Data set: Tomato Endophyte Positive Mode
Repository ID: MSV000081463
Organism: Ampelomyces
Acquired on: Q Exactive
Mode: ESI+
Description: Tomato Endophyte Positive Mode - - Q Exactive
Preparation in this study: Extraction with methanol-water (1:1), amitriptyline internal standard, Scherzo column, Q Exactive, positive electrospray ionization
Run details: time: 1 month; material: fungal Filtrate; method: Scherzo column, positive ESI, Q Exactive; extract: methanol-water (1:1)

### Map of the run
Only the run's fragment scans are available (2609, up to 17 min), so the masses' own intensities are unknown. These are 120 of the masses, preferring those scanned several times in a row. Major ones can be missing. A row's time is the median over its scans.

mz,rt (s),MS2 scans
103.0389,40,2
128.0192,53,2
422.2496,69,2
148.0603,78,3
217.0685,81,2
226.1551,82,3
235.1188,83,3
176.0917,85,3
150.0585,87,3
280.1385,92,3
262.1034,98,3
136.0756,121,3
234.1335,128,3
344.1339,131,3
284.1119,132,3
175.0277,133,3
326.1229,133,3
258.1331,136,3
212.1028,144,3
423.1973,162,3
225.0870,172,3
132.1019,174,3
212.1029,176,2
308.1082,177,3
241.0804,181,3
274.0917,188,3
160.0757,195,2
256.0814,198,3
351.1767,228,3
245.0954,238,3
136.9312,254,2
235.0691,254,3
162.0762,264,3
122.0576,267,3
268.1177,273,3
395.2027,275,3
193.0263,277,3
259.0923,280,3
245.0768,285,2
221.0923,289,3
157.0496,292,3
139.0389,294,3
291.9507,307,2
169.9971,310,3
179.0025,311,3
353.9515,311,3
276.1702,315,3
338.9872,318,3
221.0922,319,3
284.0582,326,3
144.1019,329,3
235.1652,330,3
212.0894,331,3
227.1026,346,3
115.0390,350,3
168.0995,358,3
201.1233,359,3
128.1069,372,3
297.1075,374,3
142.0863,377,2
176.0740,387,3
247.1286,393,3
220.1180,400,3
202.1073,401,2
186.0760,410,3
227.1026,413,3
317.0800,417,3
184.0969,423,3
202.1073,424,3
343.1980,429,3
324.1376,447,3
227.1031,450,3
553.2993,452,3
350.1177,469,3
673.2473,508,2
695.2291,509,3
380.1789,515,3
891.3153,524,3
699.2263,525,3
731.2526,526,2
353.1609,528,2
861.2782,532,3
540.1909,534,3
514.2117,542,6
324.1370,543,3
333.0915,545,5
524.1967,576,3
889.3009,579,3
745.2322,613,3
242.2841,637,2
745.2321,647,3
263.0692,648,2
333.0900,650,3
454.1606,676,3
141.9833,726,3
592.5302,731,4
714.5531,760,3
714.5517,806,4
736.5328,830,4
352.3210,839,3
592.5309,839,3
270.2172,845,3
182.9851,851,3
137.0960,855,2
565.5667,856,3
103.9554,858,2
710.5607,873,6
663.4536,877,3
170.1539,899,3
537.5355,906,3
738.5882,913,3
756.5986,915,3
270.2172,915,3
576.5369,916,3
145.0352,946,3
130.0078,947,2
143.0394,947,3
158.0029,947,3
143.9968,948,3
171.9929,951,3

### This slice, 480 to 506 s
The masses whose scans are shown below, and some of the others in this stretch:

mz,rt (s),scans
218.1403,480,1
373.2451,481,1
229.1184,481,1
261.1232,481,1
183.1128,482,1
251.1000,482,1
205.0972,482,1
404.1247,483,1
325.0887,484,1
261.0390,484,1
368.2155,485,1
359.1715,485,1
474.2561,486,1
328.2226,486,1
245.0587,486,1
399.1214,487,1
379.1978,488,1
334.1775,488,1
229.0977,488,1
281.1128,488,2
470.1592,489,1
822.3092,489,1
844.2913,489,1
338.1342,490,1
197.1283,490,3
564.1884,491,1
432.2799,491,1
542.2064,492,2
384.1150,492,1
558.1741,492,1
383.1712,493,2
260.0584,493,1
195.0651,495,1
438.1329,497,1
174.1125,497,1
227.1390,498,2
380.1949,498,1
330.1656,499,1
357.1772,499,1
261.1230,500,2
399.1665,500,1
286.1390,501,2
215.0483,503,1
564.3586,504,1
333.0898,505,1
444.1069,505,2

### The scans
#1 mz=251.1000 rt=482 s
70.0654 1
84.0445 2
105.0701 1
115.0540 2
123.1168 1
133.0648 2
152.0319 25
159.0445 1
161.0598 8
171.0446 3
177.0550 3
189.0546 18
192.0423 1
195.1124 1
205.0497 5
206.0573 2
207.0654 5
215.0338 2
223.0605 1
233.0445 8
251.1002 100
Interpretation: The ion is C10H16N2NaO4+. Another ion of the same compound would help confirm this.

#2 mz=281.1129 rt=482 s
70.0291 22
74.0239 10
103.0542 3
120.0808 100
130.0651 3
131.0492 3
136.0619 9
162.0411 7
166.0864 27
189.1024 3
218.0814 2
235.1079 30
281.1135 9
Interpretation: [M+H]+ of C13H16N2O5; best candidate, uncertain: beta-aspartyl-phenylalanine, NC(CC(=O)NC(Cc1ccccc1)C(=O)O)C(=O)O.
Possible structures for C13H16N2O5 [M+H]+ (probability): beta-aspartyl-phenylalanine, NC(CC(=O)NC(Cc1ccccc1)C(=O)O)C(=O)O, p=61%; Asp-Phe, NC(CC(=O)O)C(=O)NC(Cc1ccccc1)C(=O)O, p=5%; something else, p=34%
Peaks: m/z 281.1135 precursor; m/z 235.1079 C12H15N2O3+ (CH2O2 lost); m/z 166.0864 C9H12NO2+; m/z 120.0808 C8H10N+; m/z 74.0239 C2H4NO2+; m/z 70.0291 C3H4NO+

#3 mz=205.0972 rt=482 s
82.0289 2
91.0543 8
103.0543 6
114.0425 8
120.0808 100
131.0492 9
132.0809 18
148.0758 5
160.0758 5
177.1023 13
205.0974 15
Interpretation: [M+H]+ of C11H12N2O2; a weak lead is O=C1CNC(=O)C(Cc2ccccc2)N1 or something close to it. Class: Carboxylic acids and derivatives.
Peaks: m/z 205.0974 precursor; m/z 177.1023 C10H13N2O+ (CO lost); m/z 160.0758 C10H10NO+ (CH3NO lost); m/z 148.0758 C9H10NO+ (C2H3NO lost); m/z 132.0809 C9H10N+ (C2H3NO2 lost); m/z 131.0492 C9H7O+ (C2H6N2O lost); m/z 120.0808 C8H10N+ (C3H3NO2 lost); m/z 103.0543 C8H7+; m/z 91.0543 C7H7+

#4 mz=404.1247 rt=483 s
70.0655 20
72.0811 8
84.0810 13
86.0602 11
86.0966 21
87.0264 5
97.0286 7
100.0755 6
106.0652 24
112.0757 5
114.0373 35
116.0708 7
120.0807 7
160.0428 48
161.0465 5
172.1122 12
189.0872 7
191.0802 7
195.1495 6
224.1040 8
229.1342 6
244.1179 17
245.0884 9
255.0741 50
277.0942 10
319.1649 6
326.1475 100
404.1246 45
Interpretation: Likely formula C17H23N3O5S ([M+Na]+, ion C17H23N3NaO5S+). Class: Carboxylic acids and derivatives. Another ion of the same compound would help confirm this.
Peaks: m/z 404.1246 precursor; m/z 326.1475 C16H21N3NaO3+ (CH2O2S lost); m/z 319.1649 C17H23N2O4+ (NNaOS lost); m/z 255.0741 C12H12N2NaO3+; m/z 244.1179 C11H18NO5+; m/z 229.1342 C14H17N2O+; m/z 195.1495 C11H19N2O+; m/z 189.0872 C7H13N2O4+; m/z 172.1122 C12H14N+; m/z 160.0428 C6H10NO2S+; m/z 120.0807 C8H10N+; m/z 116.0708 C5H10NO2+; m/z 114.0373 C5H8NS+; m/z 112.0757 C6H10NO+; m/z 106.0652 C7H8N+; m/z 100.0755 C5H10NO+; m/z 97.0286 C5H5O2+; m/z 87.0264 C4H7S+; m/z 86.0966 C5H12N+; m/z 86.0602 C4H8NO+; m/z 84.0810 C5H10N+; m/z 72.0811 C4H10N+; m/z 70.0655 C4H8N+

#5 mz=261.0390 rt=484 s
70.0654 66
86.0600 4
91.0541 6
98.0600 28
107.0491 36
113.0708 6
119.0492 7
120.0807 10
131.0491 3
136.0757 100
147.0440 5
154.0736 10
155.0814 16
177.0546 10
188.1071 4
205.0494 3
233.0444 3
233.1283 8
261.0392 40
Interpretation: Small ions: 113.0708 C5H9N2O+, 107.0491 C7H7O+, 98.0600 C5H8NO+, 91.0541 C7H7+, 70.0654 C4H8N+.

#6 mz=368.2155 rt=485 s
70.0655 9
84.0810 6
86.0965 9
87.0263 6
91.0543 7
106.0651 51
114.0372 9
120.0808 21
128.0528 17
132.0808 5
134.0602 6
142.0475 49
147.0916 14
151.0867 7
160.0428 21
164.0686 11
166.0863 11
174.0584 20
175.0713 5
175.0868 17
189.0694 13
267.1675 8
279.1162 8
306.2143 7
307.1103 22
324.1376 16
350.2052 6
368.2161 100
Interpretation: Likely formula C16H31N3O5 ([M+Na]+, ion C16H31N3NaO5+). Class: Polypeptides. Another ion of the same compound would help confirm this.
Peaks: m/z 368.2161 precursor; m/z 350.2052 C16H29N3NaO4+ (H2O lost); m/z 306.2143 C15H29N3NaO2+ (CH2O3 lost); m/z 267.1675 C12H24N2NaO3+; m/z 189.0694 C15H9+; m/z 175.0868 C10H11N2O+; m/z 175.0713 C6H11N2O4+; m/z 166.0863 C9H12NO2+; m/z 164.0686 C7H11NNaO2+; m/z 151.0867 C8H11N2O+; m/z 147.0916 C9H11N2+; m/z 142.0475 C4H9NNaO3+; m/z 134.0602 C8H8NO+; m/z 132.0808 C9H10N+; m/z 120.0808 C8H10N+; m/z 106.0651 C7H8N+; m/z 91.0543 C7H7+; m/z 86.0965 C5H12N+; m/z 84.0810 C5H10N+; m/z 70.0655 C4H8N+

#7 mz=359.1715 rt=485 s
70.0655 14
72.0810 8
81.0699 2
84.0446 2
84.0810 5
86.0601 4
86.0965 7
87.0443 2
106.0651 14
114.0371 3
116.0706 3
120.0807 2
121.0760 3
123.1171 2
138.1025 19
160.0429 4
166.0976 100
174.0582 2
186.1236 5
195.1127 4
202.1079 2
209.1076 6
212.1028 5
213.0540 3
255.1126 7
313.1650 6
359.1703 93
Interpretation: Tentative composition C18H23N4O4+. A better scan would help confirm this.
Possible structures for C18H22N4O4 [M+H]+ (probability): NCC(=O)NC(Cc1c[nH]c2ccccc12)C(=O)N1CCCC1C(=O)O, p=37%; something else, p=63%
Peaks: m/z 359.1703 precursor; m/z 313.1650 C17H21N4O2+ (CH2O2 lost); m/z 255.1126 C15H15N2O2+; m/z 212.1028 C9H14N3O3+; m/z 209.1076 C14H13N2+; m/z 195.1127 C10H15N2O2+; m/z 186.1236 C8H16N3O2+; m/z 166.0976 C8H12N3O+; m/z 138.1025 C7H12N3+; m/z 106.0651 C7H8N+; m/z 86.0965 C5H12N+; m/z 84.0810 C5H10N+; m/z 72.0810 C4H10N+; m/z 70.0655 C4H8N+

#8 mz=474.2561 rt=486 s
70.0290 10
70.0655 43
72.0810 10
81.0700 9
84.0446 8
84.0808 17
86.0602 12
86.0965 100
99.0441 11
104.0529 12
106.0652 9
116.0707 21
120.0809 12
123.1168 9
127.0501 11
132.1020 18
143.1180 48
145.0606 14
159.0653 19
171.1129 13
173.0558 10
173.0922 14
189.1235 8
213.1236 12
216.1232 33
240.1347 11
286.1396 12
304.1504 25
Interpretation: Likely formula C20H35N5O8 ([M+H]+, ion C20H36N5O8+). A better scan would help confirm this.
Peaks: m/z 304.1504 C12H22N3O6+; m/z 286.1396 C12H20N3O5+; m/z 240.1347 C11H18N3O3+; m/z 216.1232 C10H18NO4+; m/z 213.1236 C10H17N2O3+; m/z 189.1235 C8H17N2O3+; m/z 173.0922 C7H13N2O3+; m/z 173.0558 C6H9N2O4+; m/z 171.1129 C8H15N2O2+; m/z 159.0653 C7H11O4+; m/z 145.0606 C5H9N2O3+; m/z 143.1180 C7H15N2O+; m/z 132.1020 C6H14NO2+; m/z 127.0501 C5H7N2O2+; m/z 123.1168 C9H15+; m/z 120.0809 C8H10N+; m/z 116.0707 C5H10NO2+; m/z 106.0652 C7H8N+; m/z 99.0441 C5H7O2+; m/z 86.0965 C5H12N+; m/z 86.0602 C4H8NO+; m/z 84.0808 C5H10N+; m/z 84.0446 C4H6NO+; m/z 81.0700 C6H9+; m/z 72.0810 C4H10N+; m/z 70.0655 C4H8N+; m/z 70.0290 C3H4NO+

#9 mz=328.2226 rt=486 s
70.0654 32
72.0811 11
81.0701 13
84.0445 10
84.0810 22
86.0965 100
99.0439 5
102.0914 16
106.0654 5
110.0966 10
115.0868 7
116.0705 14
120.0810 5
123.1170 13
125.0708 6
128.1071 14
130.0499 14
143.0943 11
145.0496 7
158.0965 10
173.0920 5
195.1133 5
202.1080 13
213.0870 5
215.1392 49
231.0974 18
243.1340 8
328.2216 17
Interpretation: Tentative composition C16H30N3O4+.
Possible structures for C16H29N3O4 [M+H]+ (probability): Leu-Val-Pro, CC(C)CC(N)C(=O)NC(C(=O)N1CCCC1C(=O)O)C(C)C, p=14%; Ile-Val-Pro, CCC(C)C(N)C(=O)NC(C(=O)N1CCCC1C(=O)O)C(C)C, p=7%; something else, p=79%
Peaks: m/z 328.2216 precursor; m/z 243.1340 C11H19N2O4+ (C5H11N lost); m/z 215.1392 C10H19N2O3+; m/z 213.0870 C9H13N2O4+; m/z 202.1080 C9H16NO4+; m/z 195.1133 C10H15N2O2+; m/z 173.0920 C7H13N2O3+; m/z 158.0965 C11H12N+; m/z 145.0496 C6H9O4+; m/z 130.0499 C5H8NO3+; m/z 128.1071 C7H14NO+; m/z 125.0708 C6H9N2O+; m/z 123.1170 C9H15+; m/z 120.0810 C8H10N+; m/z 116.0705 C5H10NO2+; m/z 115.0868 C5H11N2O+; m/z 110.0966 C7H12N+; m/z 106.0654 C7H8N+; m/z 102.0914 C5H12NO+; m/z 99.0439 C5H7O2+; m/z 86.0965 C5H12N+; m/z 84.0810 C5H10N+; m/z 84.0445 C4H6NO+; m/z 81.0701 C6H9+; m/z 72.0811 C4H10N+; m/z 70.0654 C4H8N+

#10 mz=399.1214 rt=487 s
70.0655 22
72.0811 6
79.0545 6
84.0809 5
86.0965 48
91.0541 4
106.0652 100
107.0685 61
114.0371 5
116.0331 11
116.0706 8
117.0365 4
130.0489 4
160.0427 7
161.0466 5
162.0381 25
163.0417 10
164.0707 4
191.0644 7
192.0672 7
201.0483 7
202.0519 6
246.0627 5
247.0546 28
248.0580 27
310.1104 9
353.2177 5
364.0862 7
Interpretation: Small ions: 116.0706 C5H10NO2+, 106.0652 C7H8N+, 86.0965 C5H12N+, 79.0545 C6H7+, 72.0811 C4H10N+, 70.0655 C4H8N+.

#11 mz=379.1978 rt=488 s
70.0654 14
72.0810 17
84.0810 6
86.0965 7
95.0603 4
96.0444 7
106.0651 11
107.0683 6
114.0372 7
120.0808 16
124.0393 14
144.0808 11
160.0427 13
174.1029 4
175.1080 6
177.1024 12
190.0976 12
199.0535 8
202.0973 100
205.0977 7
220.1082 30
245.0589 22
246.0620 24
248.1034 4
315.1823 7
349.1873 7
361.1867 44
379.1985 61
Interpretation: Tentative composition C18H27N4O5+.
Peaks: m/z 379.1985 precursor; m/z 361.1867 C18H25N4O4+ (H2O lost); m/z 349.1873 C17H25N4O4+ (CH2O lost); m/z 315.1823 C17H23N4O2+ (CH2O2 + H2O lost); m/z 248.1034 C12H14N3O3+; m/z 220.1082 C11H14N3O2+; m/z 205.0977 C11H13N2O2+; m/z 202.0973 C11H12N3O+; m/z 190.0976 C10H12N3O+; m/z 177.1024 C10H13N2O+; m/z 175.1080 C7H15N2O3+; m/z 174.1029 C10H12N3+; m/z 144.0808 C10H10N+; m/z 124.0393 C6H6NO2+; m/z 120.0808 C8H10N+; m/z 106.0651 C7H8N+; m/z 96.0444 C5H6NO+; m/z 95.0603 C5H7N2+; m/z 86.0965 C5H12N+; m/z 84.0810 C5H10N+; m/z 72.0810 C4H10N+; m/z 70.0654 C4H8N+

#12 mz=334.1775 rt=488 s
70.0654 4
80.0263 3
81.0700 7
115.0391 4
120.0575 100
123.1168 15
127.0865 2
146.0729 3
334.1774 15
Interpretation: Likely formula C16H28ClNO4 ([M+H]+, ion C16H29ClNO4+).
Possible structures for C16H28ClNO4 [M+H]+ (probability): CC1(C)CC(OC(=O)CCCC(=O)O)CC(C)(C)N1CCCl (in silico), p=14%; something else, p=86%
Peaks: m/z 334.1774 precursor; m/z 123.1168 C9H15+; m/z 120.0575 C5H11ClN+; m/z 115.0391 C5H7O3+; m/z 81.0700 C6H9+

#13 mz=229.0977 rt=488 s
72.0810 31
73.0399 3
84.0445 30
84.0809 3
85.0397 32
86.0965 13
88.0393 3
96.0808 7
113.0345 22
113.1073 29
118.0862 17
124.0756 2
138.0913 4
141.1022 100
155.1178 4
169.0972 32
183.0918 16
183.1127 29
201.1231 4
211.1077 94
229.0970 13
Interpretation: Tentative composition C13H13N2O2+. This spectrum alone may not be enough to confirm it.

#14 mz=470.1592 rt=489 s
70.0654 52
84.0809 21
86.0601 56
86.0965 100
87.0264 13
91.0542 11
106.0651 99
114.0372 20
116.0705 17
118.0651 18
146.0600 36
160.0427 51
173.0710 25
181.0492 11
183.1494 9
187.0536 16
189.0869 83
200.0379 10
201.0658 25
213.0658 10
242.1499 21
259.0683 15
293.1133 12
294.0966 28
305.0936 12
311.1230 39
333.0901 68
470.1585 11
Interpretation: Ranked ion formulas (unconfirmed): C20H28N3O8S+, score 0.84. If right, neutral C20H27N3O8S, [M+H]+. If C20H28N3O8S+: peaks explained: 333.0901 C16H17N2O4S+, 311.1230 C14H19N2O6+, 294.0966 C14H16NO6+, 293.1133 C14H17N2O5+, 242.1499 C11H20N3O3+, 213.0658 C12H9N2O2+, 201.0658 C11H9N2O2+, 200.0379 C8H10NO3S+, 189.0869 C7H13N2O4+, 183.1494 C10H19N2O+, 181.0492 C9H9O4+, 173.0710 C10H9N2O+, 160.0427 C6H10NO2S+, 146.0600 C9H8NO+, 118.0651 C8H8N+, 116.0705 C5H10NO2+, 114.0372 C5H8NS+, 106.0651 C7H8N+, 91.0542 C7H7+, 87.0264 C4H7S+, 86.0965 C5H12N+, 86.0601 C4H8NO+, 84.0809 C5H10N+, 70.0654 C4H8N+.

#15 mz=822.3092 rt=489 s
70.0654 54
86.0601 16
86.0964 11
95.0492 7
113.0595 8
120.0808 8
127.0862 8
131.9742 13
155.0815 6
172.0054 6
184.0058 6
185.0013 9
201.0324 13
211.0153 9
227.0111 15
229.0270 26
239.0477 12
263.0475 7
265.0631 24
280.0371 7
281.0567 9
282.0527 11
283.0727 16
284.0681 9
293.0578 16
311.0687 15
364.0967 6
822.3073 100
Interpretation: Small ions: 155.0815 C7H11N2O2+, 120.0808 C8H10N+, 113.0595 C6H9O2+, 95.0492 C6H7O+, 86.0964 C5H12N+, 86.0601 C4H8NO+, 70.0654 C4H8N+.

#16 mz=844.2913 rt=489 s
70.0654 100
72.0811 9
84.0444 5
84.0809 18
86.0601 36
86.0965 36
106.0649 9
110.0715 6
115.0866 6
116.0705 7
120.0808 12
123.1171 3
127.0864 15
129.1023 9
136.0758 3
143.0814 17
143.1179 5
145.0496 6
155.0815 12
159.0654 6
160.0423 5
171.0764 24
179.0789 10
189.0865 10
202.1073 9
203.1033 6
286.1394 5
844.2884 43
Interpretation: Small ions: 171.0764 C7H11N2O3+, 159.0654 C7H11O4+, 155.0815 C7H11N2O2+, 145.0496 C6H9O4+, 143.0814 C6H11N2O2+, 129.1023 C6H13N2O+, 127.0864 C6H11N2O+, 120.0808 C8H10N+, 116.0705 C5H10NO2+, 115.0866 C5H11N2O+, 110.0715 C5H8N3+, 106.0649 C7H8N+, 86.0965 C5H12N+, 86.0601 C4H8NO+, 84.0809 C5H10N+, 84.0444 C4H6NO+, 72.0811 C4H10N+, 70.0654 C4H8N+.

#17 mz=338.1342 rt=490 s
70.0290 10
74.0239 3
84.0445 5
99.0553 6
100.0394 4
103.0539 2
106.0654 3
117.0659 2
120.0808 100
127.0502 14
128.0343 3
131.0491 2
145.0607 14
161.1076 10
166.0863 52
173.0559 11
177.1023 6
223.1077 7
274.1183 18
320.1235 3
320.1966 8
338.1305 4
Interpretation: [M+H]+ of C15H19N3O6; a weak lead is Asp-Gly-Phe, NC(CC(=O)O)C(=O)NCC(=O)NC(Cc1ccccc1)C(=O)O or something close to it.
Peaks: m/z 274.1183 C14H16N3O3+ (CH2O2 + H2O lost); m/z 223.1077 C11H15N2O3+; m/z 177.1023 C10H13N2O+; m/z 173.0559 C6H9N2O4+; m/z 166.0863 C9H12NO2+; m/z 161.1076 C10H13N2+; m/z 145.0607 C5H9N2O3+; m/z 127.0502 C5H7N2O2+; m/z 120.0808 C8H10N+; m/z 99.0553 C4H7N2O+; m/z 84.0445 C4H6NO+; m/z 70.0290 C3H4NO+

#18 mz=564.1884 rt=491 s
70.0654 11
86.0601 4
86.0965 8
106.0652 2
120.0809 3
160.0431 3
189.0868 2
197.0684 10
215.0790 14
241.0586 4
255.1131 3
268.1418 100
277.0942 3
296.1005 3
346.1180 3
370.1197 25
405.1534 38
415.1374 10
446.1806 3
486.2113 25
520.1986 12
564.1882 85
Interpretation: Tentative composition C26H31N5NaO6S+. Another ion of the same compound would help confirm this.
Peaks: m/z 564.1882 precursor; m/z 520.1986 C25H31N5NaO4S+ (CO2 lost); m/z 486.2113 C25H29N5NaO4+ (CH2O2S lost); m/z 415.1374 C21H20N4NaO4+; m/z 268.1418 C14H19N3NaO+; m/z 241.0586 C11H10N2NaO3+; m/z 215.0790 C10H12N2NaO2+; m/z 197.0684 C10H10N2NaO+; m/z 86.0965 C5H12N+; m/z 70.0654 C4H8N+

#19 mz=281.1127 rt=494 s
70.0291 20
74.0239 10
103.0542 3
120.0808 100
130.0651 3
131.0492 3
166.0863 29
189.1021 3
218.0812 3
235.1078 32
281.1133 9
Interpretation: [M+H]+ of C13H16N2O5; best candidate, uncertain: beta-aspartyl-phenylalanine, NC(CC(=O)NC(Cc1ccccc1)C(=O)O)C(=O)O.
Possible structures for C13H16N2O5 [M+H]+ (probability): beta-aspartyl-phenylalanine, NC(CC(=O)NC(Cc1ccccc1)C(=O)O)C(=O)O, p=62%; Asp-Phe, NC(CC(=O)O)C(=O)NC(Cc1ccccc1)C(=O)O, p=5%; something else, p=33%
Peaks: m/z 281.1133 precursor; m/z 235.1078 C12H15N2O3+ (CH2O2 lost); m/z 166.0863 C9H12NO2+; m/z 120.0808 C8H10N+; m/z 74.0239 C2H4NO2+; m/z 70.0291 C3H4NO+

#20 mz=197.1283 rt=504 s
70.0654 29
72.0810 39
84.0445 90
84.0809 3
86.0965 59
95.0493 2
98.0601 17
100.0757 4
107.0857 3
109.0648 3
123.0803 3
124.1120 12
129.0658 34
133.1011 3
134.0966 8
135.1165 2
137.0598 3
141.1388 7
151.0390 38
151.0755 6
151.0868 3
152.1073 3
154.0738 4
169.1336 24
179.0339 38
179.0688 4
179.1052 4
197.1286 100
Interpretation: Tentative composition C10H17N2O2+.
Peaks: m/z 197.1286 precursor; m/z 169.1336 C9H17N2O+ (CO lost); m/z 151.0755 C9H11O2+ (CH6N2 lost); m/z 141.1388 C8H17N2+ (C2O2 lost); m/z 134.0966 C9H12N+ (CH5NO2 lost); m/z 129.0658 C5H9N2O2+ (C5H8 lost); m/z 124.1120 C8H14N+ (C2H3NO2 lost); m/z 100.0757 C5H10NO+ (C5H7NO lost); m/z 98.0601 C5H8NO+ (C5H9NO lost); m/z 86.0965 C5H12N+; m/z 84.0445 C4H6NO+; m/z 72.0810 C4H10N+; m/z 70.0654 C4H8N+

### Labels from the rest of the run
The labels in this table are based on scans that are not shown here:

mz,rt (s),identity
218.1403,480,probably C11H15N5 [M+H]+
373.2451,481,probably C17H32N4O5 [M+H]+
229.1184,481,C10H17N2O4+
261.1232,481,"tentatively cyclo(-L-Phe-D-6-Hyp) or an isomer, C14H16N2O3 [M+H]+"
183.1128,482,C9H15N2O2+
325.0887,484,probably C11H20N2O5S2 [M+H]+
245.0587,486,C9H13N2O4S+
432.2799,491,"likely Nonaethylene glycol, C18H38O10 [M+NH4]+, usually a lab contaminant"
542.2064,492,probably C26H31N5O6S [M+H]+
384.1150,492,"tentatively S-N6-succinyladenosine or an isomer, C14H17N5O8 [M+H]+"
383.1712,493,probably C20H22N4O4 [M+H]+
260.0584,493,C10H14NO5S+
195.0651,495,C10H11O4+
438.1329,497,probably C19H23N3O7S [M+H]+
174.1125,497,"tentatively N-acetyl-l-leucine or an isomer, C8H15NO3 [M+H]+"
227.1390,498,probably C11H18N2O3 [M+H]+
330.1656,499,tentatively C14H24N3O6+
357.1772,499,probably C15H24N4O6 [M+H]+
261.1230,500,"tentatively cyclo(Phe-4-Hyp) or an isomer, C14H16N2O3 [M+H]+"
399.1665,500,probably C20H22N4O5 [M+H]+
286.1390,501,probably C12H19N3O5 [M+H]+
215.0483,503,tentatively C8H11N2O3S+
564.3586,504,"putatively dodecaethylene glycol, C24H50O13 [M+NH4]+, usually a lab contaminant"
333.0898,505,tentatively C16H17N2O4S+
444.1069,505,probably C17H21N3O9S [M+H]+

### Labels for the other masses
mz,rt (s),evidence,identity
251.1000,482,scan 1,probably C10H16N2NaO4+
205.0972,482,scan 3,"tentatively O=C1CNC(=O)C(Cc2ccccc2)N1 or an isomer, C11H12N2O2 [M+H]+"
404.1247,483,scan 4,probably C17H23N3O5S [M+Na]+
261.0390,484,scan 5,not assigned
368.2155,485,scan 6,probably C16H31N3O5 [M+Na]+
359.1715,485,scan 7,tentatively C18H23N4O4+
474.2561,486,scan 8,probably C20H35N5O8 [M+H]+
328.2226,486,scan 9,tentatively C16H30N3O4+
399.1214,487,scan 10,not assigned
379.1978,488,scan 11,tentatively C18H27N4O5+
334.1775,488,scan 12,probably C16H28ClNO4 [M+H]+
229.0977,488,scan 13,tentatively C13H13N2O2+
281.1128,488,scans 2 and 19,"tentatively beta-aspartyl-phenylalanine, C13H16N2O5 [M+H]+"
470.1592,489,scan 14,not assigned
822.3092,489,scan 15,not assigned
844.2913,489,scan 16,not assigned
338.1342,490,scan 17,"tentatively Asp-Gly-Phe or an isomer, C15H19N3O6 [M+H]+"
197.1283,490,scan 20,tentatively C10H17N2O2+
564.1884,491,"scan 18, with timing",probably [M+Na]+ of the molecule that gives 542.2064 (C26H31N5O6S)
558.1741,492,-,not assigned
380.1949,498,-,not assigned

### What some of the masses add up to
- At 492 s, 2 masses probably come from one molecule, C26H31N5O6S: 542.2064 [M+H]+ and 564.1884 [M+Na]+.